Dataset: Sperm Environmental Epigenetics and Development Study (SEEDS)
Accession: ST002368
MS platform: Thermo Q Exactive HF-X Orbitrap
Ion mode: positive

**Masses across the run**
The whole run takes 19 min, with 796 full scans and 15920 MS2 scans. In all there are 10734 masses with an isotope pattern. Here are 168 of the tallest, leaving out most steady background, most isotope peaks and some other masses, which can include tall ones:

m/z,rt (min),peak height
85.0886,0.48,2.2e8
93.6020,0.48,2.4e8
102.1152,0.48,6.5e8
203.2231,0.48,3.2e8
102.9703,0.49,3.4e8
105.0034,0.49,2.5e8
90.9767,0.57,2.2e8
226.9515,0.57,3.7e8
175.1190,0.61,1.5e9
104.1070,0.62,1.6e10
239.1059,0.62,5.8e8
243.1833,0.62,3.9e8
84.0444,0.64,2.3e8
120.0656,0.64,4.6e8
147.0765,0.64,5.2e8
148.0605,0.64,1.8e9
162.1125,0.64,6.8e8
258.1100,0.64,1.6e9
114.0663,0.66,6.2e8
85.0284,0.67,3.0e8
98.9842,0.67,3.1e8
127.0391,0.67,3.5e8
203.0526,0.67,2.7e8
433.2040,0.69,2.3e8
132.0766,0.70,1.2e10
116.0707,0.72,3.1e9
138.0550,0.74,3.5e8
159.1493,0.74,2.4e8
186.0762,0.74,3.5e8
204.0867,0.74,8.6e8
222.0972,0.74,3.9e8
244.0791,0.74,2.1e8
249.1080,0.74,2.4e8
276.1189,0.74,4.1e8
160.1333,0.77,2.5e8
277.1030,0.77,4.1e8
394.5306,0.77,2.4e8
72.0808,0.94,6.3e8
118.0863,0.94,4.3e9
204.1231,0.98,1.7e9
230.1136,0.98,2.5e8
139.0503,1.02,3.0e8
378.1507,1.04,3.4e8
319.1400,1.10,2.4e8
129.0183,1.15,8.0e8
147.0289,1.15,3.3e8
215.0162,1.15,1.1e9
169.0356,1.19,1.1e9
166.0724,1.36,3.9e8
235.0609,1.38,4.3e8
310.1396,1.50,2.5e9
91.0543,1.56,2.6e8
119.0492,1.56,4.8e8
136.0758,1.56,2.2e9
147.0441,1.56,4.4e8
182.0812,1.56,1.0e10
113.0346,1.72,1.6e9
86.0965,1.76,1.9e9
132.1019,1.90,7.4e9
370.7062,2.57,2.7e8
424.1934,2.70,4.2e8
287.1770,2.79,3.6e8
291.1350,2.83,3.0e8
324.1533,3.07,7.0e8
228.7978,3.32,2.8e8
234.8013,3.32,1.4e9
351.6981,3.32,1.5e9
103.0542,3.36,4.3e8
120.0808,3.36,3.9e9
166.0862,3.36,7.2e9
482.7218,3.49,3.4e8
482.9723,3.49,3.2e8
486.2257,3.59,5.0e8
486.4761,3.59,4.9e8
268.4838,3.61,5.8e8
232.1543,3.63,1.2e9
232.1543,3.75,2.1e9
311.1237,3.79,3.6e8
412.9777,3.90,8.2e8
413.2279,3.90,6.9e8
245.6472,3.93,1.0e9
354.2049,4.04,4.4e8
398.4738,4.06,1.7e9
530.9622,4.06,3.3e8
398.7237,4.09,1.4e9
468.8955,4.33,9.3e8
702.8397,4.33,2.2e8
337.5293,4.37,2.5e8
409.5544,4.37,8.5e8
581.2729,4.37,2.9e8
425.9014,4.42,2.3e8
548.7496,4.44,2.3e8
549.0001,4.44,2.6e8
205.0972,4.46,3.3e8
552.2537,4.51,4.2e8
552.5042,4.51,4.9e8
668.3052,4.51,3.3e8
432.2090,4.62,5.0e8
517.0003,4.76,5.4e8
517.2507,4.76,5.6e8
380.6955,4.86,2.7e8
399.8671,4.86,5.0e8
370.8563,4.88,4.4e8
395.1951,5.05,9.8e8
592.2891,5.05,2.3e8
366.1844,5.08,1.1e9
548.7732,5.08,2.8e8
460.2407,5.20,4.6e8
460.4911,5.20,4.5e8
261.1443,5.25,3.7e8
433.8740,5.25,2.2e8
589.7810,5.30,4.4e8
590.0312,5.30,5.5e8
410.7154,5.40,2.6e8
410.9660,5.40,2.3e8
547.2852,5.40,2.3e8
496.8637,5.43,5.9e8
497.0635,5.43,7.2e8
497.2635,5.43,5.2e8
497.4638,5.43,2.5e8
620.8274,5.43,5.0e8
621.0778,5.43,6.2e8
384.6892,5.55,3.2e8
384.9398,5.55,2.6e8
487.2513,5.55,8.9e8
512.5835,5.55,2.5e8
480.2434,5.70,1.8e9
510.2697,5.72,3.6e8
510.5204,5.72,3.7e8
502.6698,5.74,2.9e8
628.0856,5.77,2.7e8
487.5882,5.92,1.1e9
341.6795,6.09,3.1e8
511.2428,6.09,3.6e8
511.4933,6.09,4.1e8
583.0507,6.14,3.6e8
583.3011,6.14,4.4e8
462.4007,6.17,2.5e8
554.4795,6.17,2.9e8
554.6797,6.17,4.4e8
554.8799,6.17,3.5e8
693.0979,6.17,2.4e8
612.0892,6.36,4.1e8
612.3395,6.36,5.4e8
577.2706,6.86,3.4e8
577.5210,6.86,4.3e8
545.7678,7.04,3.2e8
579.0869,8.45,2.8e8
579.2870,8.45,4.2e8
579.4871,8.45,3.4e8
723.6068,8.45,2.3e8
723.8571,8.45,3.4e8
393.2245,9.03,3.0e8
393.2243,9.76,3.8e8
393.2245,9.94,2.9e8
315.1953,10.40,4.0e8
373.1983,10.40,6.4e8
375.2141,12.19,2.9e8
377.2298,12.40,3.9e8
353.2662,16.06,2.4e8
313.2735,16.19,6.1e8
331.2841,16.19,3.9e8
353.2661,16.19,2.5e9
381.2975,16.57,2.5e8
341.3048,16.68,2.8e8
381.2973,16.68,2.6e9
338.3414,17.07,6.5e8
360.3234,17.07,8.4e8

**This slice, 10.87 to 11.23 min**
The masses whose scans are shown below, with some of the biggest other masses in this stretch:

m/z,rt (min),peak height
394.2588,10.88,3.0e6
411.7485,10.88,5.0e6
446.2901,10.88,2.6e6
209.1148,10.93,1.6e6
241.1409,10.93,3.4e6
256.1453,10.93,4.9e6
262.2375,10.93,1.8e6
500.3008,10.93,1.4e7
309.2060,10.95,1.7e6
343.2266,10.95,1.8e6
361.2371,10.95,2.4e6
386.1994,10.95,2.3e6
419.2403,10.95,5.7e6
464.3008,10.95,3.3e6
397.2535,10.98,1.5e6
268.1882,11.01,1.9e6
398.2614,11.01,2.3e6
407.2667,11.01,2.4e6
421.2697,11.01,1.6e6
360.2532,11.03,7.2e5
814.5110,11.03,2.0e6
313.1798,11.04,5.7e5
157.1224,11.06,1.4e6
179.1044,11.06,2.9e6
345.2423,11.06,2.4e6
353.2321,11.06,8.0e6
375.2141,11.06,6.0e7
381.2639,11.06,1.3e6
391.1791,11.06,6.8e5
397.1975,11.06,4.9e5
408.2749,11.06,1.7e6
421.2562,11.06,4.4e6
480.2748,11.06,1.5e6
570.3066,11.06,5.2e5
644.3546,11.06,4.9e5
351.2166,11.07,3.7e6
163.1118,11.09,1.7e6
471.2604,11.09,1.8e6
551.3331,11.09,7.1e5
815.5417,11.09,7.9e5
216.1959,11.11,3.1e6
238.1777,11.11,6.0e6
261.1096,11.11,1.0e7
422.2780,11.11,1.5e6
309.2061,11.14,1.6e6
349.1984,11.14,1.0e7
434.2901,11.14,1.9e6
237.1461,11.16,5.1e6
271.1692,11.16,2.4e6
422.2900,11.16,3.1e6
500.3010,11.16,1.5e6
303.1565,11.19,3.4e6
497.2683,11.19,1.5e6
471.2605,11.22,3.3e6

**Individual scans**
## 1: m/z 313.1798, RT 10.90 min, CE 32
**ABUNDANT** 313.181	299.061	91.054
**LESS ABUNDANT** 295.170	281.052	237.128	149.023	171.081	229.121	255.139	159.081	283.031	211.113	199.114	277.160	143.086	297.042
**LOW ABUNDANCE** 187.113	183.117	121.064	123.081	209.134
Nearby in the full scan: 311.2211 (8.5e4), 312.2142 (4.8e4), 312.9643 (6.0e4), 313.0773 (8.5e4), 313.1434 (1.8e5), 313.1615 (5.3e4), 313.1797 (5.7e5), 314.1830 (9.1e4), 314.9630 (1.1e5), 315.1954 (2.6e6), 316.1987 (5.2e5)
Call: Neutral losses: H2O to 295.170. Low-mass fragments fit 143.086 C11H11+, 91.054 C7H7+. Possible markers: 91.054 (benzyl or tropylium). Formula: undetermined. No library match.

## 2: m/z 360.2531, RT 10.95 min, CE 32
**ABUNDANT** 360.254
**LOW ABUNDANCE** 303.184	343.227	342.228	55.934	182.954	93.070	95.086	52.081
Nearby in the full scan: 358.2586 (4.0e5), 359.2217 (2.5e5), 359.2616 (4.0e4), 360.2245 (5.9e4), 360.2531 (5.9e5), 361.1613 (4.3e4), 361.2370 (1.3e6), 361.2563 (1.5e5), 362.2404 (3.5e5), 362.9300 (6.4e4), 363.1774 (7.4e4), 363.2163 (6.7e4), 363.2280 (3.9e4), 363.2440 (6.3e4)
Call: The ion is C22H34NO3+. (p = 0.96).
Peaks:
  93.070 C7H9+
  95.086 C7H11+
  303.184 C18H25NO3+•
  343.227 C22H31O3+ loss of NH3
  360.254 precursor

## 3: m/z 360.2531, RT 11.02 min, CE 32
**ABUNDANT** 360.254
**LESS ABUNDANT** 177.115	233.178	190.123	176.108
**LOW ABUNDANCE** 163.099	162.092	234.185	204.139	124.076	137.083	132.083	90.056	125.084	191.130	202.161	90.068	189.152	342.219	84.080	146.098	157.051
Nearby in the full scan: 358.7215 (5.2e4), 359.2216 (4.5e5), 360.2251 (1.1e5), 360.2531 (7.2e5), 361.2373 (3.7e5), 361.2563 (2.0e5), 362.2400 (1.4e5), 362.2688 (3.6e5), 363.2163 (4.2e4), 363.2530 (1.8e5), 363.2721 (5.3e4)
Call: The ion is C22H34NO3+. (p = 0.90).
Peaks:
  124.076 C7H10NO+
  162.092 C10H12NO+
  163.099 C10H13NO+•
  176.108 C11H14NO+
  190.123 C12H16NO+
  204.139 C13H18NO+
  233.178 C15H23NO+•
  234.185 C15H24NO+
  360.254 precursor

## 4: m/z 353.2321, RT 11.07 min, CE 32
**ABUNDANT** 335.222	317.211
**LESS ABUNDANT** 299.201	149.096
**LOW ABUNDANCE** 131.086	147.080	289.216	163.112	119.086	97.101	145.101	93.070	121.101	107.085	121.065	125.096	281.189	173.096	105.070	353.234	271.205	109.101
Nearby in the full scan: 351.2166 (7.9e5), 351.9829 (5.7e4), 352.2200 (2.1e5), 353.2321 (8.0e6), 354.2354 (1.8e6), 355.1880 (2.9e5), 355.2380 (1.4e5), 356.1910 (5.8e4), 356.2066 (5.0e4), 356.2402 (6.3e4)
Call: The ion is C20H33O5+. (p = 1.00).
Peaks:
  93.070 C7H9+
  97.101 C7H13+
  107.085 C8H11+
  119.086 C9H11+
  121.065 C8H9O+
  121.101 C9H13+
  131.086 C10H11+
  145.101 C11H13+
  147.080 C10H11O+
  149.096 C10H13O+
  163.112 C11H15O+
  289.216 C19H29O2+ loss of CH2O2 + H2O
  299.201 C20H27O2+ loss of 3 H2O
  317.211 C20H29O3+ loss of 2 H2O
  335.222 C20H31O4+ loss of H2O
  353.234 precursor

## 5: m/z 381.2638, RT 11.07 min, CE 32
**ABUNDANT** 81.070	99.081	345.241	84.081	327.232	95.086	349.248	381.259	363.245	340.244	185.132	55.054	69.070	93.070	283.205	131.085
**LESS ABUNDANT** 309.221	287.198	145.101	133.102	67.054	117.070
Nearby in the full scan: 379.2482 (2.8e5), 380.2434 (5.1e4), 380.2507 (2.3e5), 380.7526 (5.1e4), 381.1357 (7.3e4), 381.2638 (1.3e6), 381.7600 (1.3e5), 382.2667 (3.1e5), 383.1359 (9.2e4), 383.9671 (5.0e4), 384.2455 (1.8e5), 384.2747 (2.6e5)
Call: Neutral losses: 3 H2O to 327.232. Low-mass fragments fit 145.101 C11H13+, 131.085 C10H11+, 117.070 C9H9+, 99.081 C6H11O+, 95.086 C7H11+, 93.070 C7H9+, 84.081 C5H10N+, 81.070 C6H9+, 69.070 C5H9+, 67.054 C5H7+, 55.054 C4H7+. Possible markers: 84.081 (lysine or pipecolate immonium). Formula: undetermined. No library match.

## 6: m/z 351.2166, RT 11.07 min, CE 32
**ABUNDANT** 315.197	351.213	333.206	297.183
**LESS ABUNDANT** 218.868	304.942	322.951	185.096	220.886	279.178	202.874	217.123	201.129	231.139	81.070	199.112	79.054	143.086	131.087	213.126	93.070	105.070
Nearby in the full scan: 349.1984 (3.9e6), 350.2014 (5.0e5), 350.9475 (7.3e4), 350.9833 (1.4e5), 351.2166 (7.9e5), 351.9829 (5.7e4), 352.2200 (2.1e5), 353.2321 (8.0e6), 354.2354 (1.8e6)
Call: Neutral losses: H2O to 333.206, 2 H2O to 315.197. Low-mass fragments fit 105.070 C8H9+, 93.070 C7H9+, 81.070 C6H9+, 79.054 C6H7+. Formula: undetermined. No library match.

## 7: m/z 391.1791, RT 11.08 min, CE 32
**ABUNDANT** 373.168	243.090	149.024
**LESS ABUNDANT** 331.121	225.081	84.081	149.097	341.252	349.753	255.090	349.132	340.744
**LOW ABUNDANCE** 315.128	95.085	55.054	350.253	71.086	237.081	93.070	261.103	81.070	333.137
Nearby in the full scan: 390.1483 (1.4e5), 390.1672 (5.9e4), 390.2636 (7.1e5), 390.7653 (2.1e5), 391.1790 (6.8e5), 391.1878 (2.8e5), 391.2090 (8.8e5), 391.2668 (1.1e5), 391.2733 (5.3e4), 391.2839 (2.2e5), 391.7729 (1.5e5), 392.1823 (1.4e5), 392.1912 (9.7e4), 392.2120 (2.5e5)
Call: Neutral losses: H2O to 373.168. Low-mass fragments fit 149.097 C10H13O+, 95.085 C7H11+, 84.081 C5H10N+, 71.086 C5H11+, 55.054 C4H7+. Possible markers: 84.081 (lysine or pipecolate immonium). Ranked ion formulas (unconfirmed): C19H24FN4O4+ 0.27. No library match. The spectrum may be mixed.

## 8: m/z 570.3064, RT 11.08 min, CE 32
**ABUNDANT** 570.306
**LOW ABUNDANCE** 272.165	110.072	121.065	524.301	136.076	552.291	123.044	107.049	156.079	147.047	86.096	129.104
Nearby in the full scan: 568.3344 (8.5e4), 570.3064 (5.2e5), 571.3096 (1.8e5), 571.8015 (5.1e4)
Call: Best ion formula, uncertain: C32H44NO8+. (p = 0.59).
Peaks:
  86.096 C5H12N+
  107.049 C7H7O+
  121.065 C8H9O+
  123.044 C7H7O2+
  136.076 C8H10NO+
  272.165 C17H22NO2+
  524.301 C31H42NO6+ loss of CH2O2
  570.306 precursor

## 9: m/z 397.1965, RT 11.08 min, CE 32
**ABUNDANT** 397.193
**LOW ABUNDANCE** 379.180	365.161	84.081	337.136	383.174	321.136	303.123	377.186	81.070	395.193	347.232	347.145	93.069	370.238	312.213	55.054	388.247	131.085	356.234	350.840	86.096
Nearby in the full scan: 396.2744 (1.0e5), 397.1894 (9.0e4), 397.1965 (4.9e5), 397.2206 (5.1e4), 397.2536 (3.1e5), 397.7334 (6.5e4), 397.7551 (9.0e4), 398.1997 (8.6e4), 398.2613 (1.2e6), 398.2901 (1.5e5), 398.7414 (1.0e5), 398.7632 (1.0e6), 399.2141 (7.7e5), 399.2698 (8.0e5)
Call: Low-mass fragments fit 84.081 C5H10N+, 81.070 C6H9+, 55.054 C4H7+. Possible markers: 84.081 (lysine or pipecolate immonium). Formula: undetermined. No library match. The spectrum may be mixed.

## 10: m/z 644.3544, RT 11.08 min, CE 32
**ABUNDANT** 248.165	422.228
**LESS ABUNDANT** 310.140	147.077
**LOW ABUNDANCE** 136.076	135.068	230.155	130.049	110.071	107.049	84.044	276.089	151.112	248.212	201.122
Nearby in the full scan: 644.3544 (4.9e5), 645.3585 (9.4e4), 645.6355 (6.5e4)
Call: Low-mass fragments fit 147.077 C5H11N2O3+, 136.076 C8H10NO+. Ranked ion formulas (unconfirmed): C34H50N3O9+ 0.30. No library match.

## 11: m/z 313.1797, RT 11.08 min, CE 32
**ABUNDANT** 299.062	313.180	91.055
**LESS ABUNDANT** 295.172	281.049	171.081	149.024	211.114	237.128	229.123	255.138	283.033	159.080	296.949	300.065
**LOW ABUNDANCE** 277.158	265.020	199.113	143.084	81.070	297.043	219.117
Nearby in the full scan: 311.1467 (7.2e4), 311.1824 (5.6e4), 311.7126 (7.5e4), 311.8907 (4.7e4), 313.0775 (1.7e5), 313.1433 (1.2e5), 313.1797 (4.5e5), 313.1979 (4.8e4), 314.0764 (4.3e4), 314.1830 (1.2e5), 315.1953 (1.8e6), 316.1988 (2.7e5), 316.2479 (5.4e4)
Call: Low-mass fragments fit 91.055 C7H7+, 81.070 C6H9+. Possible markers: 91.055 (benzyl or tropylium). Formula: undetermined. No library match.

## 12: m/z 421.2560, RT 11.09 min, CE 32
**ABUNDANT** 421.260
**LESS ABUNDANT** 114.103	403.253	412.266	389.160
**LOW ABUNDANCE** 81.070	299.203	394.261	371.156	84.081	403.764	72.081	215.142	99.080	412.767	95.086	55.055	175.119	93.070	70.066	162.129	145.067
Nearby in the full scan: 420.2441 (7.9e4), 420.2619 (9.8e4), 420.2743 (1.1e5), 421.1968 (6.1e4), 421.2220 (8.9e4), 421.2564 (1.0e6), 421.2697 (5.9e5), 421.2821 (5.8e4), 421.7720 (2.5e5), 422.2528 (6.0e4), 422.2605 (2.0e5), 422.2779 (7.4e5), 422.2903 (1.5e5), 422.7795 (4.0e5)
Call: Low-mass fragments fit 114.103 C5H12N3+, 99.080 C6H11O+, 95.086 C7H11+, 93.070 C7H9+, 84.081 C5H10N+, 81.070 C6H9+, 72.081 C4H10N+, 70.066 C4H8N+, 55.055 C4H7+. Possible markers: 84.081 (lysine or pipecolate immonium). Formula: undetermined. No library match. The spectrum may be mixed.

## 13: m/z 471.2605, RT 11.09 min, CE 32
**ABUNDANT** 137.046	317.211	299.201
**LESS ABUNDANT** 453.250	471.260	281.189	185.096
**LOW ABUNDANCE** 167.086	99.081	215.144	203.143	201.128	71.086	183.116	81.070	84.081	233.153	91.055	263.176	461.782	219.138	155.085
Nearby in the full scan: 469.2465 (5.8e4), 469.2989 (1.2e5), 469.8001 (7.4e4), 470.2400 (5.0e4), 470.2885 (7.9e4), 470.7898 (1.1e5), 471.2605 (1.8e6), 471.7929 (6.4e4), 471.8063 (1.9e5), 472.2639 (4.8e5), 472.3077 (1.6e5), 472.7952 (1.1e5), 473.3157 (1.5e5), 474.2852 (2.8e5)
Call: Best ion formula, uncertain: C25H35N4O5+. This ion alone may not settle the call. (p = 0.73).
Peaks:
  71.086 C5H11+
  81.070 C6H9+
  84.081 C5H10N+
  91.055 C7H7+
  99.081 C6H11O+
  137.046 C5H5N4O+
  167.086 C13H11+
  183.116 C14H15+
  185.096 C13H13O+
  201.128 C14H17O+
  203.143 C14H19O+
  215.144 C15H19O+
  281.189 C18H23N3+•
  299.201 C20H27O2+
  317.211 C20H29O3+
  453.250 C25H33N4O4+ loss of H2O
  471.260 precursor

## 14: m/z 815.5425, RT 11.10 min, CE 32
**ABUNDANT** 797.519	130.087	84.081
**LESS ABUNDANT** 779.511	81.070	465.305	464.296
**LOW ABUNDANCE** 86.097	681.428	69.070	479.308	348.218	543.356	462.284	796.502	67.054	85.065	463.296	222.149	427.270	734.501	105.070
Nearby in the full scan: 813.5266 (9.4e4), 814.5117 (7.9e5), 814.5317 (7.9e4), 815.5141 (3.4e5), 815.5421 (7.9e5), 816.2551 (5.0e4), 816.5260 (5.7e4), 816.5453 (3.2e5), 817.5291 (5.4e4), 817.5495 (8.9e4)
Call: Best ion formula, uncertain: C46H75N2O10+. (p = 0.84).
Peaks:
  67.054 C5H7+
  69.070 C5H9+
  81.070 C6H9+
  84.081 C5H10N+
  85.065 C5H9O+
  86.097 C5H12N+
  130.087 C6H12NO2+
  222.149 C13H20NO2+
  348.218 C20H30NO4+
  427.270 C23H39O7+
  462.284 C26H40NO6+
  463.296 C29H39N2O3+
  465.305 C23H45O9+
  734.501 C45H68NO7+

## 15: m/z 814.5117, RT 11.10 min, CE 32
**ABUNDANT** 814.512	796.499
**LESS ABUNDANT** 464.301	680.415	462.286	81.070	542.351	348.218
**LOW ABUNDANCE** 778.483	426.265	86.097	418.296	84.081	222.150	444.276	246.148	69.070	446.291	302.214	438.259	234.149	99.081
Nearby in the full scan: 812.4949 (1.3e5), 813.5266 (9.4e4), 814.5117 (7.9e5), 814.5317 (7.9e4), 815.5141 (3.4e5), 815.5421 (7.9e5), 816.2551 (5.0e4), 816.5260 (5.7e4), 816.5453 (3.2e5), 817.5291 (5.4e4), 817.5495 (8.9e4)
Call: Low-mass fragments fit 99.081 C6H11O+, 86.097 C5H12N+, 84.081 C5H10N+, 81.070 C6H9+, 69.070 C5H9+. Formula: undetermined. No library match.

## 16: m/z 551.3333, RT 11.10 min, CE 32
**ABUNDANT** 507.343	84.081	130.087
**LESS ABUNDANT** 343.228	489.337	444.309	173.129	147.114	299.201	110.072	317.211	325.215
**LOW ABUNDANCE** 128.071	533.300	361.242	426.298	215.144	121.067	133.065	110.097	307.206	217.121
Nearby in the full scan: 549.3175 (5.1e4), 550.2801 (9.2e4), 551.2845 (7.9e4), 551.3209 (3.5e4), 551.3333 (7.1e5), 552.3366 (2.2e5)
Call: Best ion formula, uncertain: C29H47N2O8+. This ion alone may not settle the call. (p = 0.84).
Peaks:
  84.081 C5H10N+
  110.097 C7H12N+
  128.071 C6H10NO2+
  130.087 C6H12NO2+
  133.065 C9H9O+
  173.129 C8H17N2O2+
  299.201 C20H27O2+
  317.211 C20H29O3+
  343.228 C22H31O3+
  507.343 C28H47N2O6+ loss of CO2

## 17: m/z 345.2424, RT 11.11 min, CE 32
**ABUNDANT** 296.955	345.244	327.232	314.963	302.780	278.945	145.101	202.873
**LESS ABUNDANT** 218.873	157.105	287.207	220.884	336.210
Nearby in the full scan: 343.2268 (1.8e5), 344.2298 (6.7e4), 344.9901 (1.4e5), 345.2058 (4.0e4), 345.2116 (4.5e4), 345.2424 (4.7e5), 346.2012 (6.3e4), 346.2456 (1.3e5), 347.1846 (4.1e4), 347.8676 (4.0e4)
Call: The ion is C22H33O3+. A better scan would help confirm this. Much of the strong signal is not assigned to this ion.

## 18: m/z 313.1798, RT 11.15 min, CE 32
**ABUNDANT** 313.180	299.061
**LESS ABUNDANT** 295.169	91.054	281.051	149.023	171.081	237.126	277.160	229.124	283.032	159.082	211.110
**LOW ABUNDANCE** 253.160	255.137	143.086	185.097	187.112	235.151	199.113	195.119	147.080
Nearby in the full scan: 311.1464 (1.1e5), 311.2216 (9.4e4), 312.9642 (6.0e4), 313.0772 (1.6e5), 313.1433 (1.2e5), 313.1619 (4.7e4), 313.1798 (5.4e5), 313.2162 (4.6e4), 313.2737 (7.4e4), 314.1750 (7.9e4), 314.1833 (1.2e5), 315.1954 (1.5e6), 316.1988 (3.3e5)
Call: Neutral losses: H2O to 295.169, C2H4O2 to 253.160. Low-mass fragments fit 143.086 C11H11+, 91.054 C7H7+. Possible markers: 91.054 (benzyl or tropylium). Formula: undetermined. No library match.

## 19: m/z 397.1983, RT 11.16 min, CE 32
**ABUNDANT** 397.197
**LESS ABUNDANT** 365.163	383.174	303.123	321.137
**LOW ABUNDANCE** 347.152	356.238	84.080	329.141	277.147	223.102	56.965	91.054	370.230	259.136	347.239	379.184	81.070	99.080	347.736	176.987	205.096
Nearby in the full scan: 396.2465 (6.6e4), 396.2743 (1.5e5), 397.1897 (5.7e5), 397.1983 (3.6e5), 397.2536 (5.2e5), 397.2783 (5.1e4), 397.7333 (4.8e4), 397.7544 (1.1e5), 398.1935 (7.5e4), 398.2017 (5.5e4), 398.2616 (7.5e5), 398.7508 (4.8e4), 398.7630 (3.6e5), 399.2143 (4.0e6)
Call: Low-mass fragments fit 91.054 C7H7+, 84.080 C5H10N+, 81.070 C6H9+. Possible markers: 84.080 (lysine or pipecolate immonium). Formula: undetermined. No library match. The spectrum may be mixed.

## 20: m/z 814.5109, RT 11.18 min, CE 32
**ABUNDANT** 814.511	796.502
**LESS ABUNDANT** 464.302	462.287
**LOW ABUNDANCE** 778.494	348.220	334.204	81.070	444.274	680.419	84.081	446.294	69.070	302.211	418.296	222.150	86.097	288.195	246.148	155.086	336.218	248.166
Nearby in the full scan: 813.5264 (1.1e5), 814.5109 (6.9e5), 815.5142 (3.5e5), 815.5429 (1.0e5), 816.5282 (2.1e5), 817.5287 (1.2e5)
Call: Neutral losses: H2O to 796.502. Low-mass fragments fit 155.086 C12H11+, 86.097 C5H12N+, 84.081 C5H10N+, 81.070 C6H9+, 69.070 C5H9+. Formula: undetermined. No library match.

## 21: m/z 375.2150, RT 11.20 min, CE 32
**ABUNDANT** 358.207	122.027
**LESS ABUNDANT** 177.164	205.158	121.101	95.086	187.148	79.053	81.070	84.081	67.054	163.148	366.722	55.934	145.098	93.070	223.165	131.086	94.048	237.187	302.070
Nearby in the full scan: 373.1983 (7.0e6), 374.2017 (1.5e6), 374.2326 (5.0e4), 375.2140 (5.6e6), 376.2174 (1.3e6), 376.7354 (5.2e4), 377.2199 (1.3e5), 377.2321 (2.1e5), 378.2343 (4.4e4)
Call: Low-mass fragments fit 163.148 C12H19+, 131.086 C10H11+, 121.101 C9H13+, 95.086 C7H11+, 93.070 C7H9+, 84.081 C5H10N+, 81.070 C6H9+, 67.054 C5H7+. Formula: undetermined. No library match.

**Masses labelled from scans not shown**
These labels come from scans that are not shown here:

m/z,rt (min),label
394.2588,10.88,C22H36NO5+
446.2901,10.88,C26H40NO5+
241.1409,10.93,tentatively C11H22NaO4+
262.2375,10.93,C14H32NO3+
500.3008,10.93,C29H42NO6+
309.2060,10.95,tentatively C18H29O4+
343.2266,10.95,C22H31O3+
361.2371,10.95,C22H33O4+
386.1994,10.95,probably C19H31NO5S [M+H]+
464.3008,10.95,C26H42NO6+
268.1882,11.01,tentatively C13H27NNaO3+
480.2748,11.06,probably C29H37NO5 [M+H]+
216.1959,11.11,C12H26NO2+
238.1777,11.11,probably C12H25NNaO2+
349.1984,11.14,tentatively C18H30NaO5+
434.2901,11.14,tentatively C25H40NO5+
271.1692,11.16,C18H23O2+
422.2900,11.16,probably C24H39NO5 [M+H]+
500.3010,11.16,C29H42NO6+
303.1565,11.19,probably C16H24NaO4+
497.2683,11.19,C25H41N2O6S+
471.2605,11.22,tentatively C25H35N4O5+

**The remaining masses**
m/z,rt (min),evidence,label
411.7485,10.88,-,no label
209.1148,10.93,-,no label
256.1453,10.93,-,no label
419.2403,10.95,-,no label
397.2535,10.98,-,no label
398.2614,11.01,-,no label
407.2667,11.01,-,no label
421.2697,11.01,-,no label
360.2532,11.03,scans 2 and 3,C22H34NO3+
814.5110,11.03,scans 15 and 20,no label
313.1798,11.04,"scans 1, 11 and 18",no label
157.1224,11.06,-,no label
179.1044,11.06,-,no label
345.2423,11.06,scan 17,probably C22H33O3+ (the spectrum may be mixed)
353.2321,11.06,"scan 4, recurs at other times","C20H33O5+ (perhaps background, or a peak's tail)"
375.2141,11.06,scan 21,no label
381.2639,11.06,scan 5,no label
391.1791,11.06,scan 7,no label
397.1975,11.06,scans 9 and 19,no label
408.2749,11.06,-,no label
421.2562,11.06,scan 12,no label
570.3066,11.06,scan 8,tentatively C32H44NO8+
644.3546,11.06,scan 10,no label
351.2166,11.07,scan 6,no label
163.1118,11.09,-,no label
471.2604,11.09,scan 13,tentatively C25H35N4O5+
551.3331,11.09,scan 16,tentatively C29H47N2O8+
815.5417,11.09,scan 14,tentatively C46H75N2O10+
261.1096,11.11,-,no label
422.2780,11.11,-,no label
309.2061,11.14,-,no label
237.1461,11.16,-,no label